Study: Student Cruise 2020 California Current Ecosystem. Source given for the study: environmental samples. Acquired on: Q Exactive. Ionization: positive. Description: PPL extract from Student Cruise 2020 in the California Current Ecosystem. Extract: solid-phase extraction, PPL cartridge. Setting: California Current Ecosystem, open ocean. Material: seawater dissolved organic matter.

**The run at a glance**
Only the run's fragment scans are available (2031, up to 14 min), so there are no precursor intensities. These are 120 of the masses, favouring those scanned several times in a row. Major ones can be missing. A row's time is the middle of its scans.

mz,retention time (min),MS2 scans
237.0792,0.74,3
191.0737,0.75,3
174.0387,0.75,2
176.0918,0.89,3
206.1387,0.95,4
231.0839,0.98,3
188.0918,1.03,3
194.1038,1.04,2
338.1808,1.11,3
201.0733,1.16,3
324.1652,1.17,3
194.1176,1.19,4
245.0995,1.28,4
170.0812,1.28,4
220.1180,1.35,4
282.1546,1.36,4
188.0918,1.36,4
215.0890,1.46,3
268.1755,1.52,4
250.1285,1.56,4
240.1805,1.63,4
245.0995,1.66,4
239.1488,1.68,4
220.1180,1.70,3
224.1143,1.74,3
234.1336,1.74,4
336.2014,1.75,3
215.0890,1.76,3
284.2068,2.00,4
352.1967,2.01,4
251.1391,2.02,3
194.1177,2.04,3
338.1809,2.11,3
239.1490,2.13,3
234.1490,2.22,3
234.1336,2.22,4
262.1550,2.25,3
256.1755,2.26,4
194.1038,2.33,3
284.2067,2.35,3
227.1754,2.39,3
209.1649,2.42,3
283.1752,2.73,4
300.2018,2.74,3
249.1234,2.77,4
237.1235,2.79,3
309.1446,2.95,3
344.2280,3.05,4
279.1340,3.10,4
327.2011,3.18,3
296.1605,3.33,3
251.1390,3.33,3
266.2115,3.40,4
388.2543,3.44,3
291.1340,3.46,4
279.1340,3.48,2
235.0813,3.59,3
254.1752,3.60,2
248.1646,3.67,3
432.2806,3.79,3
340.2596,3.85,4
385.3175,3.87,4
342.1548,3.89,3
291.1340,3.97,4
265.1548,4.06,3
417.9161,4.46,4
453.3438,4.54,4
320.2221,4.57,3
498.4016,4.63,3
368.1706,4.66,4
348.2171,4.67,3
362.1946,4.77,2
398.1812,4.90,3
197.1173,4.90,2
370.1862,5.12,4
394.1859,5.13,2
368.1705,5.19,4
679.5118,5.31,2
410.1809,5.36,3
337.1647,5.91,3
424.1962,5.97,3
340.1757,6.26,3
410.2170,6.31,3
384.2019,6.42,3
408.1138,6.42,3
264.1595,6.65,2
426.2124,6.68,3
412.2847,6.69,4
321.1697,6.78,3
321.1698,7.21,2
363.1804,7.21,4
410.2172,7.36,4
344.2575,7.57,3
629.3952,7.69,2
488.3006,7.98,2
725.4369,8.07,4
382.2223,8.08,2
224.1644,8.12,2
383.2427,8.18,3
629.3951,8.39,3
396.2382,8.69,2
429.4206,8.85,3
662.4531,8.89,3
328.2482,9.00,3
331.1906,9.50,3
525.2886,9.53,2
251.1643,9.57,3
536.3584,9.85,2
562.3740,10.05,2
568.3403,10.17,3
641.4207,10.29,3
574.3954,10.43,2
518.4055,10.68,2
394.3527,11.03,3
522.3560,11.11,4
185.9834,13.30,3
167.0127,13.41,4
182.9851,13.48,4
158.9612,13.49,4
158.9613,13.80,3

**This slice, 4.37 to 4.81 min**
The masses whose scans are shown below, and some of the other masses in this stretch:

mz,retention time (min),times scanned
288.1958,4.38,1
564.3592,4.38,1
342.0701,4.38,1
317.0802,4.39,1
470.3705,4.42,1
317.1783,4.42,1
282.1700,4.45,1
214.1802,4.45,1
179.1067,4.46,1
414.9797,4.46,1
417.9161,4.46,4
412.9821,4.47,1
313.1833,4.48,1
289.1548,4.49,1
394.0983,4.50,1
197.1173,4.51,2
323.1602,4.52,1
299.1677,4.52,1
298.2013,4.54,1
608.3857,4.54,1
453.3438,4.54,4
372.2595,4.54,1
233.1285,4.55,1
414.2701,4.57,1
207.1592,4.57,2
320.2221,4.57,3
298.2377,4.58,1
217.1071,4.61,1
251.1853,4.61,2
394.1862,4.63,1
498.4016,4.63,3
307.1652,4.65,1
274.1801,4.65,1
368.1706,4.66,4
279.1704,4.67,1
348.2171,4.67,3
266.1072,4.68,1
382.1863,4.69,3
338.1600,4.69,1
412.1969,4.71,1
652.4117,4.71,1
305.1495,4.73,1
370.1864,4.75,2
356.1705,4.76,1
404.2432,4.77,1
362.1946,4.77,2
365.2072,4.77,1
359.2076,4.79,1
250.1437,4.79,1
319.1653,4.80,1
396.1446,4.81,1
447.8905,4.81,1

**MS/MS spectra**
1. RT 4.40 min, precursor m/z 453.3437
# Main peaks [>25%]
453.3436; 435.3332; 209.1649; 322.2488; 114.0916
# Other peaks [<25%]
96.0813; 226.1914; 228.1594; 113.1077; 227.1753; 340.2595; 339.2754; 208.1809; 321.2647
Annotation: Ion formula C24H45N4O4+; adduct and structure open. (p = 0.99).
Peak assignments:
- 453.3436 = C24H45N4O4+ precursor
- 435.3332 = C24H43N4O3+ (loss of H2O)
- 340.2595 = C18H34N3O3+
- 228.1594 = C12H22NO3+
- 227.1753 = C12H23N2O2+
- 226.1914 = C12H24N3O+
- 209.1649 = C12H21N2O+
- 208.1809 = C12H22N3+
- 114.0916 = C6H12NO+
- 113.1077 = C6H13N2+
- 96.0813 = C6H10N+

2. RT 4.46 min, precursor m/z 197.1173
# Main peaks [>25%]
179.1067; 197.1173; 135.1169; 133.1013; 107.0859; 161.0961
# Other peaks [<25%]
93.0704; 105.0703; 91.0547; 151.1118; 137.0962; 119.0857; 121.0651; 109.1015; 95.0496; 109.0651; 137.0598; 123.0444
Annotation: Putatively Loliolide (C11H16O3, [M+H]+): CC1(C)CC(O)CC2(C)OC(=O)C=C12.
Peak assignments:
- 197.1173 = C11H17O3+ precursor
- 179.1067 = C11H15O2+ (loss of H2O)
- 161.0961 = C11H13O+ (loss of 2 H2O)
- 151.1118 = C10H15O+ (loss of CH2O2)
- 137.0962 = C9H13O+ (loss of C2H4O2)
- 137.0598 = C8H9O2+ (loss of C3H8O)
- 135.1169 = C10H15+ (loss of CH2O3)
- 123.0444 = C7H7O2+ (loss of C4H10O)
- 121.0651 = C8H9O+ (loss of C3H8O2)
- 119.0857 = C9H11+ (loss of C2H6O3)
- 109.1015 = C8H13+ (loss of C3H4O3)
- 109.0651 = C7H9O+ (loss of C4H8O2)
- 107.0859 = C8H11+ (loss of C3H6O3)
- 105.0703 = C8H9+ (loss of C3H8O3)
- 95.0496 = C6H7O+
- 93.0704 = C7H9+
- 91.0547 = C7H7+

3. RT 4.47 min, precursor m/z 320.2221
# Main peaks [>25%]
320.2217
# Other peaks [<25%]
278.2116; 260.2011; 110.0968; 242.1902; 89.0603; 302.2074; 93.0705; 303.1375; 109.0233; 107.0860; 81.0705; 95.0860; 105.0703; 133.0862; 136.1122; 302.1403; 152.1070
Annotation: Ion formula C19H30NO3+; adduct and structure open. (p = 1.00).
Peak assignments:
- 320.2217 = C19H30NO3+ precursor
- 278.2116 = C17H28NO2+ (loss of C2H2O)
- 260.2011 = C17H26NO+ (loss of C2H4O2)
- 242.1902 = C17H24N+ (loss of C2H6O3)
- 152.1070 = C9H14NO+
- 136.1122 = C9H14N+
- 110.0968 = C7H12N+
- 107.0860 = C8H11+
- 105.0703 = C8H9+
- 95.0860 = C7H11+
- 93.0705 = C7H9+
- 81.0705 = C6H9+

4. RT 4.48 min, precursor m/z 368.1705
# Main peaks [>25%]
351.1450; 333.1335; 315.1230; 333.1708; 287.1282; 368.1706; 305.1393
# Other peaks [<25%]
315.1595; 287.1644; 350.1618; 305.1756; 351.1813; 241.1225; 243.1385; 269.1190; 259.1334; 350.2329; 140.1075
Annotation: Ion formula C18H26NO7+; adduct and structure open. (p = 1.00).
Peak assignments:
- 368.1706 = C18H26NO7+ precursor
- 351.1450 = C18H23O7+ (loss of NH3)
- 350.1618 = C18H24NO6+ (loss of H2O)
- 333.1335 = C18H21O6+ (loss of H2O + NH3)
- 315.1230 = C18H19O5+ (loss of 2 H2O + NH3)
- 305.1393 = C17H21O5+ (loss of CH5NO2)
- 287.1282 = C17H19O4+
- 269.1190 = C17H17O3+
- 259.1334 = C16H19O3+
- 243.1385 = C16H19O2+
- 241.1225 = C16H17O2+

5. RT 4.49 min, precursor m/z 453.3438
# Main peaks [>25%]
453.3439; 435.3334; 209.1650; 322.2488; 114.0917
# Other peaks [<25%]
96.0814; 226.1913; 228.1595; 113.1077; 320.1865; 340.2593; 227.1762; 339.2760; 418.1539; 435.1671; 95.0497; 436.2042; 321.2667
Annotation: Ion formula C24H45N4O4+; adduct and structure open. (p = 0.99). Likely class: Lactams.
Peak assignments:
- 453.3439 = C24H45N4O4+ precursor
- 435.3334 = C24H43N4O3+ (loss of H2O)
- 339.2760 = C18H35N4O2+
- 228.1595 = C12H22NO3+
- 227.1762 = C12H23N2O2+
- 226.1913 = C12H24N3O+
- 209.1650 = C12H21N2O+
- 114.0917 = C6H12NO+
- 113.1077 = C6H13N2+
- 96.0814 = C6H10N+

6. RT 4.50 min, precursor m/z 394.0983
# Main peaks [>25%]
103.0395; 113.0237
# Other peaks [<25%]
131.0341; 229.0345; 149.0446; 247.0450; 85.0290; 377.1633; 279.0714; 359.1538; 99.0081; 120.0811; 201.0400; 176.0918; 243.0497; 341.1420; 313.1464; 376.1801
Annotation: Ion formula probably C14H20NO12+. (p = 0.81).
Peak assignments:
- 279.0714 = C10H15O9+
- 247.0450 = C9H11O8+
- 229.0345 = C9H9O7+
- 149.0446 = C5H9O5+
- 131.0341 = C5H7O4+
- 113.0237 = C5H5O3+
- 103.0395 = C4H7O3+
- 99.0081 = C4H3O3+
- 85.0290 = C4H5O2+

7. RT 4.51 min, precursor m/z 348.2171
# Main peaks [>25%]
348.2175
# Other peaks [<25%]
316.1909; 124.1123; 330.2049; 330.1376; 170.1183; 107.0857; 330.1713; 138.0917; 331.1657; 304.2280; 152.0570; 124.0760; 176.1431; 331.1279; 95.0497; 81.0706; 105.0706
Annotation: Ion formula C20H30NO4+; adduct and structure open. (p = 1.00).
Peak assignments:
- 348.2175 = C20H30NO4+ precursor
- 316.1909 = C19H26NO3+ (loss of CH4O)
- 304.2280 = C19H30NO2+ (loss of CO2)
- 176.1431 = C12H18N+
- 170.1183 = C9H16NO2+
- 138.0917 = C8H12NO+
- 124.1123 = C8H14N+
- 124.0760 = C7H10NO+
- 107.0857 = C8H11+
- 105.0706 = C8H9+
- 95.0497 = C6H7O+
- 81.0706 = C6H9+

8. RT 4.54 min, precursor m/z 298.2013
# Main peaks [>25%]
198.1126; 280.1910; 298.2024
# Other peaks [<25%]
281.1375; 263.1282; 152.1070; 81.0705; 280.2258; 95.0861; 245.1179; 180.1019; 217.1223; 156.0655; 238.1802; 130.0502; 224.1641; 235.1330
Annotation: Ion C16H28NO4+, likely [M+H]+ of C16H27NO4; structure open. (p = 0.85).
Peak assignments:
- 298.2024 = C16H28NO4+ precursor
- 280.1910 = C16H26NO3+ (loss of H2O)
- 198.1126 = C10H16NO3+

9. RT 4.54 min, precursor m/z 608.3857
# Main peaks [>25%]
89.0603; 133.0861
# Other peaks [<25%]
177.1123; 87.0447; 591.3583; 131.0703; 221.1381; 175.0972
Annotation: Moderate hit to HO-PEG13-OH, OCCOCCOCCOCCOCCOCCOCCOCCOCCOCCOCCOCCOCCO; C26H54O14 as [M+NH4]+. The formula is firmer than the structure.
Peak assignments:
- 177.1123 = C8H17O4+
- 89.0603 = C4H9O2+
- 87.0447 = C4H7O2+

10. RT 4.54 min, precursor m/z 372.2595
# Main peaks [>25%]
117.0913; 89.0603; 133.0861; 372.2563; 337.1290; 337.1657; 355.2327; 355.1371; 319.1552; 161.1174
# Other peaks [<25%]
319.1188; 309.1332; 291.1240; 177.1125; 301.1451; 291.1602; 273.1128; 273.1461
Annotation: Ion C16H38NO8+, likely [M+NH4]+ of C16H34O8; structure open. (p = 0.97).
Peak assignments:
- 372.2563 = C16H38NO8+ precursor
- 355.2327 = C16H35O8+ (loss of NH3)
- 177.1125 = C8H17O4+
- 161.1174 = C8H17O3+
- 117.0913 = C6H13O2+
- 89.0603 = C4H9O2+
Possible structures for C16H34O8 [M+NH4]+ (probability):
- CCOCCOCCOCCOCCOCCOCCOCCO 0.44
- something else 0.56

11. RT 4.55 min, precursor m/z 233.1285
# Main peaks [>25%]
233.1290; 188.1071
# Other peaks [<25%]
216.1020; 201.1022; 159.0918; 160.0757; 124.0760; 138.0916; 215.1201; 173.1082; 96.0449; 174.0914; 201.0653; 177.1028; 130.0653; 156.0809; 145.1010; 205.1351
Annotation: Ion formula C13H17N2O2+; adduct and structure open. (p = 0.99).
Peak assignments:
- 233.1290 = C13H17N2O2+ precursor
- 216.1020 = C13H14NO2+ (loss of NH3)
- 205.1351 = C12H17N2O+ (loss of CO)
- 201.1022 = C12H13N2O+ (loss of CH4O)
- 188.1071 = C12H14NO+ (loss of CH3NO)
- 177.1028 = C10H13N2O+ (loss of C3H4O)
- 174.0914 = C11H12NO+ (loss of C2H5NO)
- 173.1082 = C11H13N2+ (loss of C2H4O2)
- 160.0757 = C10H10NO+ (loss of C3H7NO)
- 159.0918 = C10H11N2+ (loss of C3H6O2)
- 156.0809 = C11H10N+ (loss of C2H7NO2)
- 145.1010 = C11H13+ (loss of C2H4N2O2)
- 138.0916 = C8H12NO+ (loss of C5H5NO)
- 130.0653 = C9H8N+
- 124.0760 = C7H10NO+
- 96.0449 = C5H6NO+

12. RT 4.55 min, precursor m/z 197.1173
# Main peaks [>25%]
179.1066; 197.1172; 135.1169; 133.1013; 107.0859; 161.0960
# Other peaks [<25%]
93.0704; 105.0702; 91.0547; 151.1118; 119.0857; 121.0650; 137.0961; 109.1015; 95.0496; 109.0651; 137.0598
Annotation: Level 2: Loliolide | C11H16O3 | [M+H]+ | CC1(C)CC(O)CC2(C)OC(=O)C=C12. Compound class: Organoheterocyclic compounds > Benzofurans.
Peak assignments:
- 197.1172 = C11H17O3+ precursor
- 179.1066 = C11H15O2+ (loss of H2O)
- 161.0960 = C11H13O+ (loss of 2 H2O)
- 151.1118 = C10H15O+ (loss of CH2O2)
- 137.0961 = C9H13O+ (loss of C2H4O2)
- 137.0598 = C8H9O2+ (loss of C3H8O)
- 135.1169 = C10H15+ (loss of CH2O3)
- 121.0650 = C8H9O+ (loss of C3H8O2)
- 119.0857 = C9H11+ (loss of C2H6O3)
- 109.1015 = C8H13+ (loss of C3H4O3)
- 109.0651 = C7H9O+ (loss of C4H8O2)
- 107.0859 = C8H11+ (loss of C3H6O3)
- 105.0702 = C8H9+ (loss of C3H8O3)
- 95.0496 = C6H7O+
- 93.0704 = C7H9+
- 91.0547 = C7H7+

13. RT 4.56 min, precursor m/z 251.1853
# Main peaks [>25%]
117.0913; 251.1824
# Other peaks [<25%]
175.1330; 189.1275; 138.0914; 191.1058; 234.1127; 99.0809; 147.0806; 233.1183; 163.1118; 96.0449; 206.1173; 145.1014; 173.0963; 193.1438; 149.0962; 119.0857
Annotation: Ion C12H27O5+, likely [M+H]+ of C12H26O5; structure open. (p = 0.96).
Peak assignments:
- 175.1330 = C9H19O3+ (loss of C3H8O2)
- 163.1118 = C11H15O+
- 117.0913 = C6H13O2+
- 99.0809 = C6H11O+

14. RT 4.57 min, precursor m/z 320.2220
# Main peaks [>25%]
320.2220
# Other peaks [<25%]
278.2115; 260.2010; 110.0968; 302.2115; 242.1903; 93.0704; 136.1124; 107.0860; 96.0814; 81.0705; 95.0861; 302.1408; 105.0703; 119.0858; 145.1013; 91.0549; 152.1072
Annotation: Ion formula C19H30NO3+; adduct and structure open. (p = 1.00).
Peak assignments:
- 320.2220 = C19H30NO3+ precursor
- 302.2115 = C19H28NO2+ (loss of H2O)
- 278.2115 = C17H28NO2+ (loss of C2H2O)
- 260.2010 = C17H26NO+ (loss of C2H4O2)
- 242.1903 = C17H24N+ (loss of C2H6O3)
- 152.1072 = C9H14NO+
- 145.1013 = C11H13+
- 136.1124 = C9H14N+
- 119.0858 = C9H11+
- 110.0968 = C7H12N+
- 107.0860 = C8H11+
- 105.0703 = C8H9+
- 96.0814 = C6H10N+
- 95.0861 = C7H11+
- 93.0704 = C7H9+
- 91.0549 = C7H7+
- 81.0705 = C6H9+

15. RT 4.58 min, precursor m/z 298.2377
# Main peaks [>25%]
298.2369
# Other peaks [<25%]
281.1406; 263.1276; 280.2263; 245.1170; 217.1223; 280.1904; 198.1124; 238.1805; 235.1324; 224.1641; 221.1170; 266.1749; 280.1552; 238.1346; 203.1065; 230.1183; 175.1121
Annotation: Formula: undetermined. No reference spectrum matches.

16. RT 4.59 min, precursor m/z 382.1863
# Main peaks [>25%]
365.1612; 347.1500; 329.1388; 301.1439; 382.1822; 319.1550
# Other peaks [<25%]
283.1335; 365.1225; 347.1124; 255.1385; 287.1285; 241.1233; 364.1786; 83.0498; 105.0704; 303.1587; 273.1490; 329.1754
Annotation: Ion formula C19H28NO7+; adduct and structure open. (p = 1.00).
Peak assignments:
- 365.1612 = C19H25O7+ (loss of NH3)
- 347.1500 = C19H23O6+ (loss of H2O + NH3)
- 329.1388 = C19H21O5+ (loss of 2 H2O + NH3)
- 319.1550 = C18H23O5+ (loss of CH5NO2)
- 301.1439 = C18H21O4+
- 287.1285 = C17H19O4+
- 283.1335 = C18H19O3+
- 273.1490 = C17H21O3+
- 255.1385 = C17H19O2+
- 241.1233 = C16H17O2+
- 105.0704 = C8H9+
- 83.0498 = C5H7O+

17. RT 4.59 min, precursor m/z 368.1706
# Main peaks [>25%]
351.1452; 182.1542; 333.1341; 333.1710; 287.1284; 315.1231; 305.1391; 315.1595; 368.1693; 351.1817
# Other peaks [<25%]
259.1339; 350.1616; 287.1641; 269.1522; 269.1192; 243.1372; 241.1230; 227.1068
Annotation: Ion formula C18H26NO7+; adduct and structure open. (p = 1.00).
Peak assignments:
- 368.1693 = C18H26NO7+ precursor
- 351.1452 = C18H23O7+ (loss of NH3)
- 350.1616 = C18H24NO6+ (loss of H2O)
- 333.1341 = C18H21O6+ (loss of H2O + NH3)
- 315.1231 = C18H19O5+ (loss of 2 H2O + NH3)
- 305.1391 = C17H21O5+ (loss of CH5NO2)
- 287.1284 = C17H19O4+
- 259.1339 = C16H19O3+
- 241.1230 = C16H17O2+
- 227.1068 = C15H15O2+
- 182.1542 = C11H20NO+

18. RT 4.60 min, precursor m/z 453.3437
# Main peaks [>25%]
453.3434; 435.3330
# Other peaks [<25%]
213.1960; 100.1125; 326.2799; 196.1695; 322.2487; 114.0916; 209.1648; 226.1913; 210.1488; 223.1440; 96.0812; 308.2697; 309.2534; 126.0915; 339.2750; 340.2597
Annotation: Ion C24H45N4O4+, likely [M+H]+ of C24H44N4O4; structure open. (p = 0.99). Likely class: Lactams.
Peak assignments:
- 453.3434 = C24H45N4O4+ precursor
- 435.3330 = C24H43N4O3+ (loss of H2O)
- 340.2597 = C18H34N3O3+
- 308.2697 = C18H34N3O+
- 226.1913 = C12H24N3O+
- 223.1440 = C12H19N2O2+
- 213.1960 = C12H25N2O+
- 210.1488 = C12H20NO2+
- 209.1648 = C12H21N2O+
- 196.1695 = C12H22NO+
- 126.0915 = C7H12NO+
- 114.0916 = C6H12NO+
- 100.1125 = C6H14N+
- 96.0812 = C6H10N+
Possible structures for C24H44N4O4 [M+H]+ (probability):
- O=C1CCCCCNC(=O)CCCCCNC(=O)CCCCC(=O)NCCCCCCN1 (in silico) 0.09
- O=C1CCCCC(=O)NCCCCCCNC(=O)CCCCC(=O)NCCCCCCN1 0.08
- O=C1CCCCCNC(=O)CCCCCNC(=O)CCCCCNC(=O)CCCCCN1 0.06
- something else 0.77

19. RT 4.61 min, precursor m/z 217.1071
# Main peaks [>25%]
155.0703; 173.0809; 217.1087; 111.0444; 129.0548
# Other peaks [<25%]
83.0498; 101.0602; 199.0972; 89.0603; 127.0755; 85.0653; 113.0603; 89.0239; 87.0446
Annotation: Ion formula C10H17O5+; adduct and structure open. (p = 0.99).
Peak assignments:
- 217.1087 = C10H17O5+ precursor
- 199.0972 = C10H15O4+ (loss of H2O)
- 173.0809 = C8H13O4+ (loss of C2H4O)
- 155.0703 = C8H11O3+ (loss of C2H6O2)
- 129.0548 = C6H9O3+ (loss of C4H8O2)
- 127.0755 = C7H11O2+ (loss of C3H6O3)
- 111.0444 = C6H7O2+
- 101.0602 = C5H9O2+
- 89.0603 = C4H9O2+
- 83.0498 = C5H7O+

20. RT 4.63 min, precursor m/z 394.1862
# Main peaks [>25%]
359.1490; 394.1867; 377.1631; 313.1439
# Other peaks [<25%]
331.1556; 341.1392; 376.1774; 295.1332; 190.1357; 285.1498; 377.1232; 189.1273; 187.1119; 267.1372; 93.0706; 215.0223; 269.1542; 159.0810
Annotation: Ion C20H28NO7+, likely [M+NH4]+ of C20H24O7; structure open. (p = 0.96).
Peak assignments:
- 394.1867 = C20H28NO7+ precursor
- 376.1774 = C20H26NO6+ (loss of H2O)
- 359.1490 = C20H23O6+ (loss of H2O + NH3)
- 341.1392 = C20H21O5+ (loss of 2 H2O + NH3)
- 331.1556 = C19H23O5+ (loss of CH5NO2)
- 313.1439 = C19H21O4+
- 295.1332 = C19H19O3+
- 285.1498 = C18H21O3+
- 269.1542 = C18H21O2+
- 189.1273 = C13H17O+
- 187.1119 = C13H15O+
- 159.0810 = C11H11O+
- 93.0706 = C7H9+

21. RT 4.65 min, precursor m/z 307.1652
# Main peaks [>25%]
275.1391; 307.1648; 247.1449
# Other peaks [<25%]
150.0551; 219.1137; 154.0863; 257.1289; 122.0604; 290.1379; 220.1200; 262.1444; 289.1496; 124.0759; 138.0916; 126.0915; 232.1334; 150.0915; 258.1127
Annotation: Ion formula C16H23N2O4+; adduct and structure open. (p = 0.98).
Peak assignments:
- 307.1648 = C16H23N2O4+ precursor
- 275.1391 = C15H19N2O3+ (loss of CH4O)
- 262.1444 = C15H20NO3+ (loss of CH3NO)
- 258.1127 = C15H16NO3+
- 257.1289 = C15H17N2O2+
- 247.1449 = C14H19N2O2+ (loss of C2H4O2)
- 232.1334 = C14H18NO2+ (loss of C2H5NO2)
- 219.1137 = C12H15N2O2+ (loss of C4H8O2)
- 154.0863 = C8H12NO2+
- 150.0915 = C9H12NO+
- 150.0551 = C8H8NO2+
- 138.0916 = C8H12NO+
- 126.0915 = C7H12NO+
- 124.0759 = C7H10NO+
- 122.0604 = C7H8NO+

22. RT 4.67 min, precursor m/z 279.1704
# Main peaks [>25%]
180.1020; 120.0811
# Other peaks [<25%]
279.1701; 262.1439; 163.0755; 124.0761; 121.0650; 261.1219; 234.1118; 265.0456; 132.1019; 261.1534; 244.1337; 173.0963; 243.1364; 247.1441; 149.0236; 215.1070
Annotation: Ion C15H23N2O3+, likely [M+H]+ of C15H22N2O3; structure open. (p = 0.93). Likely class: Carboxylic acids and derivatives.
Peak assignments:
- 279.1701 = C15H23N2O3+ precursor
- 262.1439 = C15H20NO3+ (loss of NH3)
- 180.1020 = C10H14NO2+ (loss of C5H9NO)
- 163.0755 = C10H11O2+
- 124.0761 = C7H10NO+
- 120.0811 = C8H10N+
Possible structures for C15H22N2O3 [M+H]+ (probability):
- COC(=O)C(Cc1ccccc1)NC(=O)C(N)C(C)C 0.18
- something else 0.82

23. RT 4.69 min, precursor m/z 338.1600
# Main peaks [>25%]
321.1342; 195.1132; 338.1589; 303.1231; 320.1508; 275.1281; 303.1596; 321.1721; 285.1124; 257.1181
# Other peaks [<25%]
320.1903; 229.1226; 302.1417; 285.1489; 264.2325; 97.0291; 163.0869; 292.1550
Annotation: Ion formula C17H24NO6+; adduct and structure open. (p = 1.00).
Peak assignments:
- 338.1589 = C17H24NO6+ precursor
- 321.1342 = C17H21O6+ (loss of NH3)
- 320.1508 = C17H22NO5+ (loss of H2O)
- 303.1231 = C17H19O5+ (loss of H2O + NH3)
- 292.1550 = C16H22NO4+ (loss of CH2O2)
- 285.1124 = C17H17O4+ (loss of 2 H2O + NH3)
- 275.1281 = C16H19O4+ (loss of CH5NO2)
- 257.1181 = C16H17O3+
- 229.1226 = C15H17O2+
- 97.0291 = C5H5O2+

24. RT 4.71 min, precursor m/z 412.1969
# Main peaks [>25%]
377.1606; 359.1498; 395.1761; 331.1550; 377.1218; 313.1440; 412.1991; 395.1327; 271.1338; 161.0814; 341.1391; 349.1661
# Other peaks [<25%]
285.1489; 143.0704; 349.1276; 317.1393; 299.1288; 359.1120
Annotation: Ion C20H30NO8+, likely [M+NH4]+ of C20H26O8; structure open. (p = 0.97).
Peak assignments:
- 412.1991 = C20H30NO8+ precursor
- 377.1606 = C20H25O7+ (loss of H2O + NH3)
- 359.1498 = C20H23O6+ (loss of 2 H2O + NH3)
- 349.1661 = C19H25O6+ (loss of CH5NO2)
- 341.1391 = C20H21O5+
- 331.1550 = C19H23O5+
- 317.1393 = C18H21O5+
- 313.1440 = C19H21O4+
- 299.1288 = C18H19O4+
- 285.1489 = C18H21O3+
- 271.1338 = C17H19O3+
- 161.0814 = C7H13O4+
- 143.0704 = C7H11O3+

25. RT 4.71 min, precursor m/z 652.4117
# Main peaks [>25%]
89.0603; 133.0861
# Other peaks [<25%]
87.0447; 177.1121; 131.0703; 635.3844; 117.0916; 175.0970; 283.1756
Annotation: Tentative: HO-PEG14-OH (C28H58O15, [M+NH4]+), OCCOCCOCCOCCOCCOCCOCCOCCOCCOCCOCCOCCOCCOCCO, or a close isomer.
Peak assignments:
- 177.1121 = C8H17O4+
- 175.0970 = C8H15O4+
- 131.0703 = C6H11O3+
- 117.0916 = C6H13O2+
- 89.0603 = C4H9O2+
- 87.0447 = C4H7O2+

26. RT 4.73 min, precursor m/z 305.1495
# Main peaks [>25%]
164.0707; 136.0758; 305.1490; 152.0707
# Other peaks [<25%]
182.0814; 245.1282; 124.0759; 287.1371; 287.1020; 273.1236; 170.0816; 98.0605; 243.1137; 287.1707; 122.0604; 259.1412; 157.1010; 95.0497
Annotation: Ion formula C16H21N2O4+; adduct and structure open. (p = 1.00). Likely class: Pyridines and derivatives.
Peak assignments:
- 305.1490 = C16H21N2O4+ precursor
- 273.1236 = C15H17N2O3+ (loss of CH4O)
- 243.1137 = C14H15N2O2+ (loss of C2H6O2)
- 182.0814 = C9H12NO3+
- 170.0816 = C8H12NO3+
- 164.0707 = C9H10NO2+
- 152.0707 = C8H10NO2+
- 136.0758 = C8H10NO+
- 124.0759 = C7H10NO+
- 98.0605 = C5H8NO+

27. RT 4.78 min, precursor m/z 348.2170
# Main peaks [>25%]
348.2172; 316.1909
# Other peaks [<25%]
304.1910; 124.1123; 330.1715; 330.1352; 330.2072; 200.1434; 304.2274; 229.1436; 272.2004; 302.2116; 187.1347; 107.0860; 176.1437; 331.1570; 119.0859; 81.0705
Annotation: Ion C20H30NO4+, likely [M+H]+ of C20H29NO4; structure open. (p = 0.72).
Peak assignments:
- 348.2172 = C20H30NO4+ precursor
- 330.2072 = C20H28NO3+ (loss of H2O)
- 316.1909 = C19H26NO3+ (loss of CH4O)
- 304.2274 = C19H30NO2+ (loss of CO2)
- 304.1910 = C18H26NO3+ (loss of C2H4O)
- 302.2116 = C19H28NO2+ (loss of CH2O2)
- 229.1436 = C12H21O4+
- 200.1434 = C14H18N+
- 176.1437 = C12H18N+
- 124.1123 = C8H14N+
- 107.0860 = C8H11+

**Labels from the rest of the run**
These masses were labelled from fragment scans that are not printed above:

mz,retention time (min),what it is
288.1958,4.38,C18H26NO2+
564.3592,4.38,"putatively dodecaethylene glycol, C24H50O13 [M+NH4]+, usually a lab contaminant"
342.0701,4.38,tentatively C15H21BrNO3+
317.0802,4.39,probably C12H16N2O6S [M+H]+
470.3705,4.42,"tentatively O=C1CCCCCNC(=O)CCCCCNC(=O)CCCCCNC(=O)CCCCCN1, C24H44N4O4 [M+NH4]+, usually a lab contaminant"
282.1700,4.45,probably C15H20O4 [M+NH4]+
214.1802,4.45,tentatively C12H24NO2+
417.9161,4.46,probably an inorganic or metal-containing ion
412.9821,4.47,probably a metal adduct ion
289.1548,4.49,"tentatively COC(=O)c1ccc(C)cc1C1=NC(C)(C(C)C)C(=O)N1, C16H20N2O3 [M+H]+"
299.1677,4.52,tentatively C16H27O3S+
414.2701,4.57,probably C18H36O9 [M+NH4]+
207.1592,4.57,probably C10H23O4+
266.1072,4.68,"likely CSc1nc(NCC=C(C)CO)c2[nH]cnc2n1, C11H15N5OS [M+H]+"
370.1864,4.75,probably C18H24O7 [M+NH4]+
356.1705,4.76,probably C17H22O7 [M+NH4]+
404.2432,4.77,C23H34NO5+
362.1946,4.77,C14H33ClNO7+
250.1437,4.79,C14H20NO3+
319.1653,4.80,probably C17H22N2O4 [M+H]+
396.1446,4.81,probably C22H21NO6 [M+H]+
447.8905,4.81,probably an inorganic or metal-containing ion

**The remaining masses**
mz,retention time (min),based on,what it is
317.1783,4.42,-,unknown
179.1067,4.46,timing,probably [M+H-H2O]+ of the molecule that gives 197.1173 (putatively Loliolide)
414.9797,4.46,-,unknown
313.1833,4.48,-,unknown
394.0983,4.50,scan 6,tentatively C14H20NO12+
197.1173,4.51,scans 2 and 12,"putatively Loliolide, C11H16O3 [M+H]+"
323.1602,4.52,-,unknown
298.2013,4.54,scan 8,probably C16H27NO4 [M+H]+
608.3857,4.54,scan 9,"tentatively HO-PEG13-OH or an isomer, C26H54O14 [M+NH4]+, usually a lab contaminant"
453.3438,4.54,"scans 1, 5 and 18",probably C24H44N4O4 [M+H]+
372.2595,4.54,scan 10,probably C16H34O8 [M+NH4]+
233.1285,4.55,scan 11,C13H17N2O2+
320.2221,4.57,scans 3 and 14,C19H30NO3+
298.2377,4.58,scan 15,unknown
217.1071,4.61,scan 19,C10H17O5+
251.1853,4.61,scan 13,probably C12H26O5 [M+H]+
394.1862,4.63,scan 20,probably C20H24O7 [M+NH4]+
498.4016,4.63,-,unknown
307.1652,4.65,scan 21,C16H23N2O4+
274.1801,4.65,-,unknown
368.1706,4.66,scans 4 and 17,C18H26NO7+
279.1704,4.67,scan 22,probably C15H22N2O3 [M+H]+
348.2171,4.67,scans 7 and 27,probably C20H29NO4 [M+H]+
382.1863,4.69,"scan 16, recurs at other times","C19H28NO7+ (perhaps background, or a peak's tail)"
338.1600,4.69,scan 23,C17H24NO6+
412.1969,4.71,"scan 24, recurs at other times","probably C20H26O8 [M+NH4]+ (perhaps background, or a peak's tail)"
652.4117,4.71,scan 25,"tentatively HO-PEG14-OH or an isomer, C28H58O15 [M+NH4]+, usually a lab contaminant"
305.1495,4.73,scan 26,C16H21N2O4+
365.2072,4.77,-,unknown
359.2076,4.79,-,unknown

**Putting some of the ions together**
- At 4.51 min, 2 masses probably come from one molecule, putatively Loliolide (C11H16O3): 197.1173 [M+H]+ and 179.1067 [M+H-H2O]+.